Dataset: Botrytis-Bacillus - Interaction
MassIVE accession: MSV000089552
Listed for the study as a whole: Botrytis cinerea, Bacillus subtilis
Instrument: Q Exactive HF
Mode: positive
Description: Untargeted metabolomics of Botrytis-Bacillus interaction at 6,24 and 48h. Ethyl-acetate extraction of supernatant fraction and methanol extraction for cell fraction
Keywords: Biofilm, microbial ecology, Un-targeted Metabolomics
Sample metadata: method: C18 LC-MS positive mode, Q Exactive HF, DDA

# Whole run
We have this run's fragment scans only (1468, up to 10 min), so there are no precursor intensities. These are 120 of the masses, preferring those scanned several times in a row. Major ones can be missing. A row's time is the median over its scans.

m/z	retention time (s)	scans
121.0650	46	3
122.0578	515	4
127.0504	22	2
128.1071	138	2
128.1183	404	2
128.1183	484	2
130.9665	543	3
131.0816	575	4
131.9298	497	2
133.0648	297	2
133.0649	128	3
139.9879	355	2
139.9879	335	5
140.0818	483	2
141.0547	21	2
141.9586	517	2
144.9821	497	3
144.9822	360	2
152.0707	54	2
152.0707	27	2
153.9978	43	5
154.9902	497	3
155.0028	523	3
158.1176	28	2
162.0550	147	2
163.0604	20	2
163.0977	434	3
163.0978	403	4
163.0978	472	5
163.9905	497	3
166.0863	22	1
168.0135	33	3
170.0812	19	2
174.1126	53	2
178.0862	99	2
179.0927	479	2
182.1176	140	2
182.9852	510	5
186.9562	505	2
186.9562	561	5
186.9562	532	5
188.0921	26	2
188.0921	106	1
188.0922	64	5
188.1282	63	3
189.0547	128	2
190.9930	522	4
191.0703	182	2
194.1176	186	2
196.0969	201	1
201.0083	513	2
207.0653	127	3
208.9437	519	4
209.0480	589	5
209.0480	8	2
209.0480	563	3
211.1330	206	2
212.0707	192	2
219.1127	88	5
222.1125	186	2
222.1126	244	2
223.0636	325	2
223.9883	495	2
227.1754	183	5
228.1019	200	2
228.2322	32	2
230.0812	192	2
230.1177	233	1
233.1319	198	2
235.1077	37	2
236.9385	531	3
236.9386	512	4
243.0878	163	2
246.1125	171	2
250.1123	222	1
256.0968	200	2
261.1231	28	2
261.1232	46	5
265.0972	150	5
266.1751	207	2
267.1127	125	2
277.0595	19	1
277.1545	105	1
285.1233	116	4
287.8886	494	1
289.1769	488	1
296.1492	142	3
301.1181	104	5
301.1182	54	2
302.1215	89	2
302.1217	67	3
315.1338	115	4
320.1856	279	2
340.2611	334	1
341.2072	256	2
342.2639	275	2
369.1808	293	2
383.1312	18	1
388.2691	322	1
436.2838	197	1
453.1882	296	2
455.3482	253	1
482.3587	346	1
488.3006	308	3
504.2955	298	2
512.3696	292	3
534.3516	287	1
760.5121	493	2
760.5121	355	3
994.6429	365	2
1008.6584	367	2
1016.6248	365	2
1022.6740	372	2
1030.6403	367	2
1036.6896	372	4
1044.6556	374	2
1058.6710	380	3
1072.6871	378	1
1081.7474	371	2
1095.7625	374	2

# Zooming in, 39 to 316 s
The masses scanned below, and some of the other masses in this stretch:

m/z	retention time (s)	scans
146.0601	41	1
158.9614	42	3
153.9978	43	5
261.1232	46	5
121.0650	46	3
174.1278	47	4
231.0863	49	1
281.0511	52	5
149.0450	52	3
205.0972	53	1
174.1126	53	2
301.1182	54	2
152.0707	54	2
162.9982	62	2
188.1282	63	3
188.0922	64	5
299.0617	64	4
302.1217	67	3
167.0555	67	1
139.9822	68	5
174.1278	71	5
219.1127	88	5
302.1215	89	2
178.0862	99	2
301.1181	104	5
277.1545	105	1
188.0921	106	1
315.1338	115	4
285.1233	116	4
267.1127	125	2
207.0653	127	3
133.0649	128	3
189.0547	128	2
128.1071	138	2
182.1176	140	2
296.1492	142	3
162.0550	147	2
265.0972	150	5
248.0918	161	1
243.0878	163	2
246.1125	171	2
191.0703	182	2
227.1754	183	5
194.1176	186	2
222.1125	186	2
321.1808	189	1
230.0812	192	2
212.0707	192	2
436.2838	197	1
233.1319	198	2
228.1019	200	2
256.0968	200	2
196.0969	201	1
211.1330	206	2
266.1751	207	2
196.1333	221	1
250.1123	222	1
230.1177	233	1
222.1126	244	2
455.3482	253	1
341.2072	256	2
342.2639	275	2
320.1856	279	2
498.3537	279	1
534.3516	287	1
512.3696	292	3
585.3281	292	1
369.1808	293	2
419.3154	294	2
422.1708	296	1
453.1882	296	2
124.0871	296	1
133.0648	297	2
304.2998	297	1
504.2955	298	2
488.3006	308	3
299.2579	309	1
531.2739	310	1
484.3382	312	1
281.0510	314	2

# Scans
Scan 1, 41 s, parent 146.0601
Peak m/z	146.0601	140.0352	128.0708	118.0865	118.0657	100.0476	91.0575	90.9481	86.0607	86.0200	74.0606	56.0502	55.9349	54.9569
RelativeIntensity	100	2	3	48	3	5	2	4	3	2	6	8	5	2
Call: The ion is C9H8NO+. A better scan would help confirm this.

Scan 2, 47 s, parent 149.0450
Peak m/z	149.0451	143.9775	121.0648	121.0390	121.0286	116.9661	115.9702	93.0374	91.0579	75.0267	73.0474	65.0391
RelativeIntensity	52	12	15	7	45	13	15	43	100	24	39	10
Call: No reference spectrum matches. Formula: undetermined.

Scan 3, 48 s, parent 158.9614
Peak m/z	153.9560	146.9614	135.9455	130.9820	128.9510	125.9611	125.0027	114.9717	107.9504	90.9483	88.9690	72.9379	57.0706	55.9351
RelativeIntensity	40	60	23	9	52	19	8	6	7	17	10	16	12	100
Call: Likely salt cluster ion. Confidence 0.80.

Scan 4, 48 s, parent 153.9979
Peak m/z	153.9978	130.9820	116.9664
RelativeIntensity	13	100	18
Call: Likely inorganic or metal-containing ion. Confidence 0.80.

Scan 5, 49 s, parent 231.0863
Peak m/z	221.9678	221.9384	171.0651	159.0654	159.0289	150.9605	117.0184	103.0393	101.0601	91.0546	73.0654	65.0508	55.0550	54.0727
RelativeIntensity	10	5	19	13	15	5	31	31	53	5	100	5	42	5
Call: Tentative composition C10H15O6+. Confidence 0.81.
Peak assignments: 171.0651: C8H11O4+; 159.0654: C7H11O4+; 159.0289: C6H7O5+; 117.0184: C4H5O4+; 103.0393: C4H7O3+; 101.0601: C5H9O2+; 91.0546: C7H7+; 73.0654: C4H9O+; 55.0550: C4H7+

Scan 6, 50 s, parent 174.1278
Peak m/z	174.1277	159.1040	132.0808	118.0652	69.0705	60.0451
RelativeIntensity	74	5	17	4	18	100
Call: The ion is C12H16N+.

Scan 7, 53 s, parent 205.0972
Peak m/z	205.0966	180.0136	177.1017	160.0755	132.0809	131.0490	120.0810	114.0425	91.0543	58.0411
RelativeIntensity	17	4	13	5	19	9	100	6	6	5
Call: Tentatively O=C1CNC(=O)C(Cc2ccccc2)N1 or a related isomer (C11H12N2O2, [M+H]+). Confidence 0.58. Class: Carboxylic acids and derivatives.
Peak assignments: 205.0966: C11H13N2O2+ (precursor); 177.1017: C10H13N2O+; 160.0755: C10H10NO+; 132.0809: C9H10N+; 131.0490: C9H7O+; 120.0810: C8H10N+; 91.0543: C7H7+

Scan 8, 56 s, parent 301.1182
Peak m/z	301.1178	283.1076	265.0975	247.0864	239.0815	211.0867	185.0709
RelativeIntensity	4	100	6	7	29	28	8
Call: [M+H]+ of C16H16N2O4; best candidate, uncertain: 3,4,5-trihydroxy-1-(9H-pyrido[3,4-b]indol-1-yl)pentan-1-one, O=C(CC(O)C(O)CO)c1nccc2c1[nH]c1ccccc12. Confidence 0.64. Class: Harmala alkaloids.
Peak assignments: 301.1178: C16H17N2O4+ (precursor); 283.1076: C16H15N2O3+; 265.0975: C16H13N2O2+; 247.0864: C16H11N2O+; 239.0815: C14H11N2O2+; 211.0867: C13H11N2O+; 185.0709: C11H9N2O+
Structure candidates for C16H16N2O4 [M+H]+, most likely first: 0.64 3,4,5-trihydroxy-1-(9H-pyrido[3,4-b]indol-1-yl)pentan-1-one, O=C(CC(O)C(O)CO)c1nccc2c1[nH]c1ccccc12; 0.03 3,4,5-trihydroxy-2-(9H-pyrido[3,4-b]indol-1-yl)pentanal, O=CC(c1nccc2c1[nH]c1ccccc12)C(O)C(O)CO; 0.33 other

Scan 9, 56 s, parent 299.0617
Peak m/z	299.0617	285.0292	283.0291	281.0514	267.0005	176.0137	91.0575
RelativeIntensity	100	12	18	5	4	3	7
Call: Likely metal adduct ion. Confidence 0.52.

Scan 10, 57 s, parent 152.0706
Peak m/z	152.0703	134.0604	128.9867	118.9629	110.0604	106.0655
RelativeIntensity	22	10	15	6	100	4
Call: [M+H]+ of C8H9NO2, probably Acetaminophen, CC(=O)Nc1ccc(O)cc1. Confidence 0.84.
Peak assignments: 152.0703: C8H10NO2+ (precursor); 134.0604: C8H8NO+; 110.0604: C6H8NO+; 106.0655: C7H8N+
Structure candidates for C8H9NO2 [M+H]+, most likely first: 0.84 Acetaminophen, CC(=O)Nc1ccc(O)cc1; 0.16 other

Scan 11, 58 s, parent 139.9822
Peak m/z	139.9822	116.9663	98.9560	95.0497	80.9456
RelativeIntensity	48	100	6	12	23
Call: Likely inorganic or metal-containing ion. Confidence 0.80.

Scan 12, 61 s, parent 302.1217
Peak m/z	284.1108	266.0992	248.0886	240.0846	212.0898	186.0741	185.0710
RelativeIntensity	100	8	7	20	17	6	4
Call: Tentative composition C16H17N2O4+. The selected precursor is its M+1 isotope peak.

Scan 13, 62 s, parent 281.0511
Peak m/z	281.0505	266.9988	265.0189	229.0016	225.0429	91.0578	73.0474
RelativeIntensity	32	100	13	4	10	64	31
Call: Likely siloxane background ion. Confidence 0.95.

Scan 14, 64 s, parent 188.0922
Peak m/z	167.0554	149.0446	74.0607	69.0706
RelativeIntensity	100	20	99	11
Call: Likely siloxane background ion. Confidence 0.95.

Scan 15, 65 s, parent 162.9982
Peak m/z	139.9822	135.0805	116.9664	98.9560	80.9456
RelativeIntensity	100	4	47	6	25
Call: Likely inorganic or metal-containing ion. Confidence 0.80.

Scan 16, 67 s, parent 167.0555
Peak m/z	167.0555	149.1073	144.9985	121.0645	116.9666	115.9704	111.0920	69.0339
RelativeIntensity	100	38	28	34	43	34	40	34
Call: Likely inorganic or metal-containing ion. A better scan would help confirm this. Confidence 0.78.

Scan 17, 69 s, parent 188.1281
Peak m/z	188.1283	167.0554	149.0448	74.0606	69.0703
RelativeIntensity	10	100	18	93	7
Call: Likely formula C9H17NO3 ([M+H]+, ion C9H18NO3+). Some main peaks are unassigned, so the spectrum may be mixed.

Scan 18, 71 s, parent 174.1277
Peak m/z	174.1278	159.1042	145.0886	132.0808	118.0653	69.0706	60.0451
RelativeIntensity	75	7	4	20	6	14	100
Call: The ion is C12H16N+.

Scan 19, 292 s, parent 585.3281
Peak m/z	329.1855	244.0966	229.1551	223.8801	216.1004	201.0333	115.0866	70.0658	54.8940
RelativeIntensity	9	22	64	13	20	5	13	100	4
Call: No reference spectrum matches. Tentative formulas, best first: C31H45N4O7+ 0.14. By mass alone: 115.0866 C5H11N2O+, 70.0658 C4H8N+. Often a marker: 70.0658 (proline immonium); isomers are possible.

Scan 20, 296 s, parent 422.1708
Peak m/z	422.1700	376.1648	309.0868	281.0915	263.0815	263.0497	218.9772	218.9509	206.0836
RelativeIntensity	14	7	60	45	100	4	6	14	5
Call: Likely formula C23H23N3O5 ([M+H]+, ion C23H24N3O5+). Confidence 0.87.
Peak assignments: 422.1700: C23H24N3O5+ (precursor); 309.0868: C17H13N2O4+; 281.0915: C16H13N2O3+; 263.0815: C16H11N2O2+
Structure candidates for C23H23N3O5 [M+H]+, most likely first: 0.11 CC(C)CC(NC(=O)c1cc2c([nH]c3ccccc32)c(-c2ccc(CO)o2)n1)C(=O)O (in silico); 0.08 CCC(C)C(NC(=O)c1cc2c([nH]c3ccccc32)c(-c2ccc(CO)o2)n1)C(=O)O (in silico); 0.81 other

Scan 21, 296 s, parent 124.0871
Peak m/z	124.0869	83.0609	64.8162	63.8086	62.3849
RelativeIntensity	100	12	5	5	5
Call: The ion is C6H10N3+. A better scan would help confirm this.

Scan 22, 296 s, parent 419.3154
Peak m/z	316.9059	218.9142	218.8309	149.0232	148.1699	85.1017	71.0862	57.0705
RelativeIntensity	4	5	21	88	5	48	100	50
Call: Likely formula C26H42O4 ([M+H]+, ion C26H43O4+). Confidence 0.96. Class: Benzene and substituted derivatives.
Peak assignments: 149.0232: C8H5O3+; 85.1017: C6H13+; 71.0862: C5H11+; 57.0705: C4H9+

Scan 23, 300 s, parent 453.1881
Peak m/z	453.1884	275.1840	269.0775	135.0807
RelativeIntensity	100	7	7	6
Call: Tentative composition C24H30NaO7+. This ion alone may not settle the call.

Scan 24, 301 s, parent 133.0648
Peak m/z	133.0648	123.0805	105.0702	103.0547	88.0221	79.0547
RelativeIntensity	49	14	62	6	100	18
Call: The ion is C9H9O+.

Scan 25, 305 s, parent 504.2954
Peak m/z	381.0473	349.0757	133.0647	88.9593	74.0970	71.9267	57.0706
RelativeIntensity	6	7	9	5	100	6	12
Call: Tentative composition C28H42NO7+. A better scan would help confirm this. Confidence 0.70.
Peak assignments: 133.0647: C9H9O+; 74.0970: C4H12N+; 57.0706: C4H9+

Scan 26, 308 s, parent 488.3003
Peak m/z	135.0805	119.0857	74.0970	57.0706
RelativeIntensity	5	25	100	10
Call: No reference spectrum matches. Tentative formulas, best first: C28H42NO6+ 0.77. Assuming C28H42NO6+: assigned product ions: 135.0805 C9H11O+, 119.0857 C9H11+, 74.0970 C4H12N+, 57.0706 C4H9+.

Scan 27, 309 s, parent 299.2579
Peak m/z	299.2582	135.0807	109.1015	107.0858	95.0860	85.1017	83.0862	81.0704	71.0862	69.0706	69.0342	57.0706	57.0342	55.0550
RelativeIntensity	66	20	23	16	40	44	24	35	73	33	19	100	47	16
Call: Likely the lipid MG 15:0 (C18H36O4, [M+H-H2O]+). Confidence 0.80.
Peak assignments: 299.2582: C18H35O3+ (precursor); 135.0807: C9H11O+; 109.1015: C8H13+; 107.0858: C8H11+; 95.0860: C7H11+; 85.1017: C6H13+; 83.0862: C6H11+; 81.0704: C6H9+; 71.0862: C5H11+; 69.0706: C5H9+; 69.0342: C4H5O+; 57.0706: C4H9+; 57.0342: C3H5O+; 55.0550: C4H7+

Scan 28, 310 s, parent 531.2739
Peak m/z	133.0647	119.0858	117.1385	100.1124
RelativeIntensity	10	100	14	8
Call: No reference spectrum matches. Tentative formulas, best first: C25H43N2O8S+ 0.08. By mass alone: 119.0858 C9H11+, 117.1385 C6H17N2+, 100.1124 C6H14N+.

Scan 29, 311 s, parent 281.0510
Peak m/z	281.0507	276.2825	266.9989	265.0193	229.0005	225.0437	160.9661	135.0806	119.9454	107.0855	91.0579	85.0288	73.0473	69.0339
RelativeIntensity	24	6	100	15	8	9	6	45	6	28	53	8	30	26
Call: Likely siloxane background ion. Confidence 0.95.

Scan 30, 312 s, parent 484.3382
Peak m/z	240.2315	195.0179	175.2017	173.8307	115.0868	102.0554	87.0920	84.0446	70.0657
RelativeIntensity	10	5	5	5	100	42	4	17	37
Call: Tentative composition C25H46N3O6+. Confidence 0.78.
Peak assignments: 115.0868: C5H11N2O+; 102.0554: C4H8NO2+; 87.0920: C4H11N2+; 84.0446: C4H6NO+; 70.0657: C4H8N+

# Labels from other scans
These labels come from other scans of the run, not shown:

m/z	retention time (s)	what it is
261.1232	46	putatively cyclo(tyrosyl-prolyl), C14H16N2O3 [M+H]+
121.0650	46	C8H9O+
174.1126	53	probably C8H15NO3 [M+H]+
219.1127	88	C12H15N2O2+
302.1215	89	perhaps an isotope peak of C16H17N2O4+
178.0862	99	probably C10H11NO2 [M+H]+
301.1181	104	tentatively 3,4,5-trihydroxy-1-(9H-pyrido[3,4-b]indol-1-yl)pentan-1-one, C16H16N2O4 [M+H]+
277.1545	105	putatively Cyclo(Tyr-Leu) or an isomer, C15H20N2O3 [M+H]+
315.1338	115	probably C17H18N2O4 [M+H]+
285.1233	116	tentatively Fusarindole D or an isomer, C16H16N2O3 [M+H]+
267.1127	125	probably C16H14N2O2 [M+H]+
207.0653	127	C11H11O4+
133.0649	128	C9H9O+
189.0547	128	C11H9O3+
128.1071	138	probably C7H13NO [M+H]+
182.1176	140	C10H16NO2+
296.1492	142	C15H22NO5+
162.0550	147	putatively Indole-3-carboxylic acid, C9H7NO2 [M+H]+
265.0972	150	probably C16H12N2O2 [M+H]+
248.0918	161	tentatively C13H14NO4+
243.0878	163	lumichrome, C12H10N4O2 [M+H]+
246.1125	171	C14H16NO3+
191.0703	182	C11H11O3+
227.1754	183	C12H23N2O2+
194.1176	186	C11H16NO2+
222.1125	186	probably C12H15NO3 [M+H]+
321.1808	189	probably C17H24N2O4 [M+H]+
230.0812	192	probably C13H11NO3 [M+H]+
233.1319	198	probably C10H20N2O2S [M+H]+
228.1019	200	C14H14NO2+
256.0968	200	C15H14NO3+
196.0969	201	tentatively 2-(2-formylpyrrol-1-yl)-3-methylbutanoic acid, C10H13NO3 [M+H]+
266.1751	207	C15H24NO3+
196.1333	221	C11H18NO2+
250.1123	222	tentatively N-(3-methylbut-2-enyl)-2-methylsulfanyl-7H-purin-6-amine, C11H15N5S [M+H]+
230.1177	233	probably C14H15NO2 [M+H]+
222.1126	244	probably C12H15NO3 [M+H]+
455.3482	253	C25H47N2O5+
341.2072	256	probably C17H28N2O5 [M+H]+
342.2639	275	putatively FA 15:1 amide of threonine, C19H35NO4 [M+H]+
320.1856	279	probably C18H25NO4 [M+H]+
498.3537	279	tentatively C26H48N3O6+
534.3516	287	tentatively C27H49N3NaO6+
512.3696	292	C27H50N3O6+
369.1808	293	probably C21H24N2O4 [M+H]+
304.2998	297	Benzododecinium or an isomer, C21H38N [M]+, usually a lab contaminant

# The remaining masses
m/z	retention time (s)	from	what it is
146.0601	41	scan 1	probably C9H8NO+
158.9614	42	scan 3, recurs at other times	probably a salt cluster ion (perhaps background, or a peak's tail)
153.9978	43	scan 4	probably an inorganic or metal-containing ion
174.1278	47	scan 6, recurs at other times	probably C12H16N+ (perhaps background, or a peak's tail)
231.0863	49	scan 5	tentatively C10H15O6+
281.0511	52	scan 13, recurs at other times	probably a siloxane background ion (perhaps background, or a peak's tail)
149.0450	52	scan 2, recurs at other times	unknown (perhaps background, or a peak's tail)
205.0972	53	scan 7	tentatively O=C1CNC(=O)C(Cc2ccccc2)N1 or an isomer, C11H12N2O2 [M+H]+
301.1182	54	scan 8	tentatively 3,4,5-trihydroxy-1-(9H-pyrido[3,4-b]indol-1-yl)pentan-1-one, C16H16N2O4 [M+H]+
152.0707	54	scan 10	likely Acetaminophen, C8H9NO2 [M+H]+
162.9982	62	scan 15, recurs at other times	probably an inorganic or metal-containing ion (perhaps background, or a peak's tail)
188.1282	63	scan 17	probably C9H17NO3 [M+H]+ (the spectrum may be mixed)
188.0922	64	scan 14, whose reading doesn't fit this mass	unknown
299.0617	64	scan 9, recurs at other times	probably a metal adduct ion (perhaps background, or a peak's tail)
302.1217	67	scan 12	perhaps an isotope peak of C16H17N2O4+
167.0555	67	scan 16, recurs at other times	probably an inorganic or metal-containing ion (perhaps background, or a peak's tail)
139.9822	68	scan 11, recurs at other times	probably an inorganic or metal-containing ion (perhaps background, or a peak's tail)
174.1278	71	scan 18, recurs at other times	probably C12H16N+ (perhaps background, or a peak's tail)
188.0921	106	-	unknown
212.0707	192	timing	probably [M+H-H2O]+ of the molecule that gives 230.0812 (C13H11NO3)
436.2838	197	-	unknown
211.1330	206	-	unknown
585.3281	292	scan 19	unknown
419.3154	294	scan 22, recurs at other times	probably C26H42O4 [M+H]+ (perhaps background, or a peak's tail)
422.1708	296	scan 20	probably C23H23N3O5 [M+H]+
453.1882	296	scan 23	tentatively C24H30NaO7+
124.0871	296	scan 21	probably C6H10N3+
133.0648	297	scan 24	probably C9H9O+
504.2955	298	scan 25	tentatively C28H42NO7+
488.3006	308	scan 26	unknown
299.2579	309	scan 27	likely MG 15:0, C18H36O4 [M+H-H2O]+
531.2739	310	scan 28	unknown
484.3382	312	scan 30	tentatively C25H46N3O6+
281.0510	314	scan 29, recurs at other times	probably a siloxane background ion (perhaps background, or a peak's tail)

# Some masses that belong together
- At 192 s, 2 masses probably come from one molecule, C13H11NO3: 230.0812 [M+H]+ and 212.0707 [M+H-H2O]+.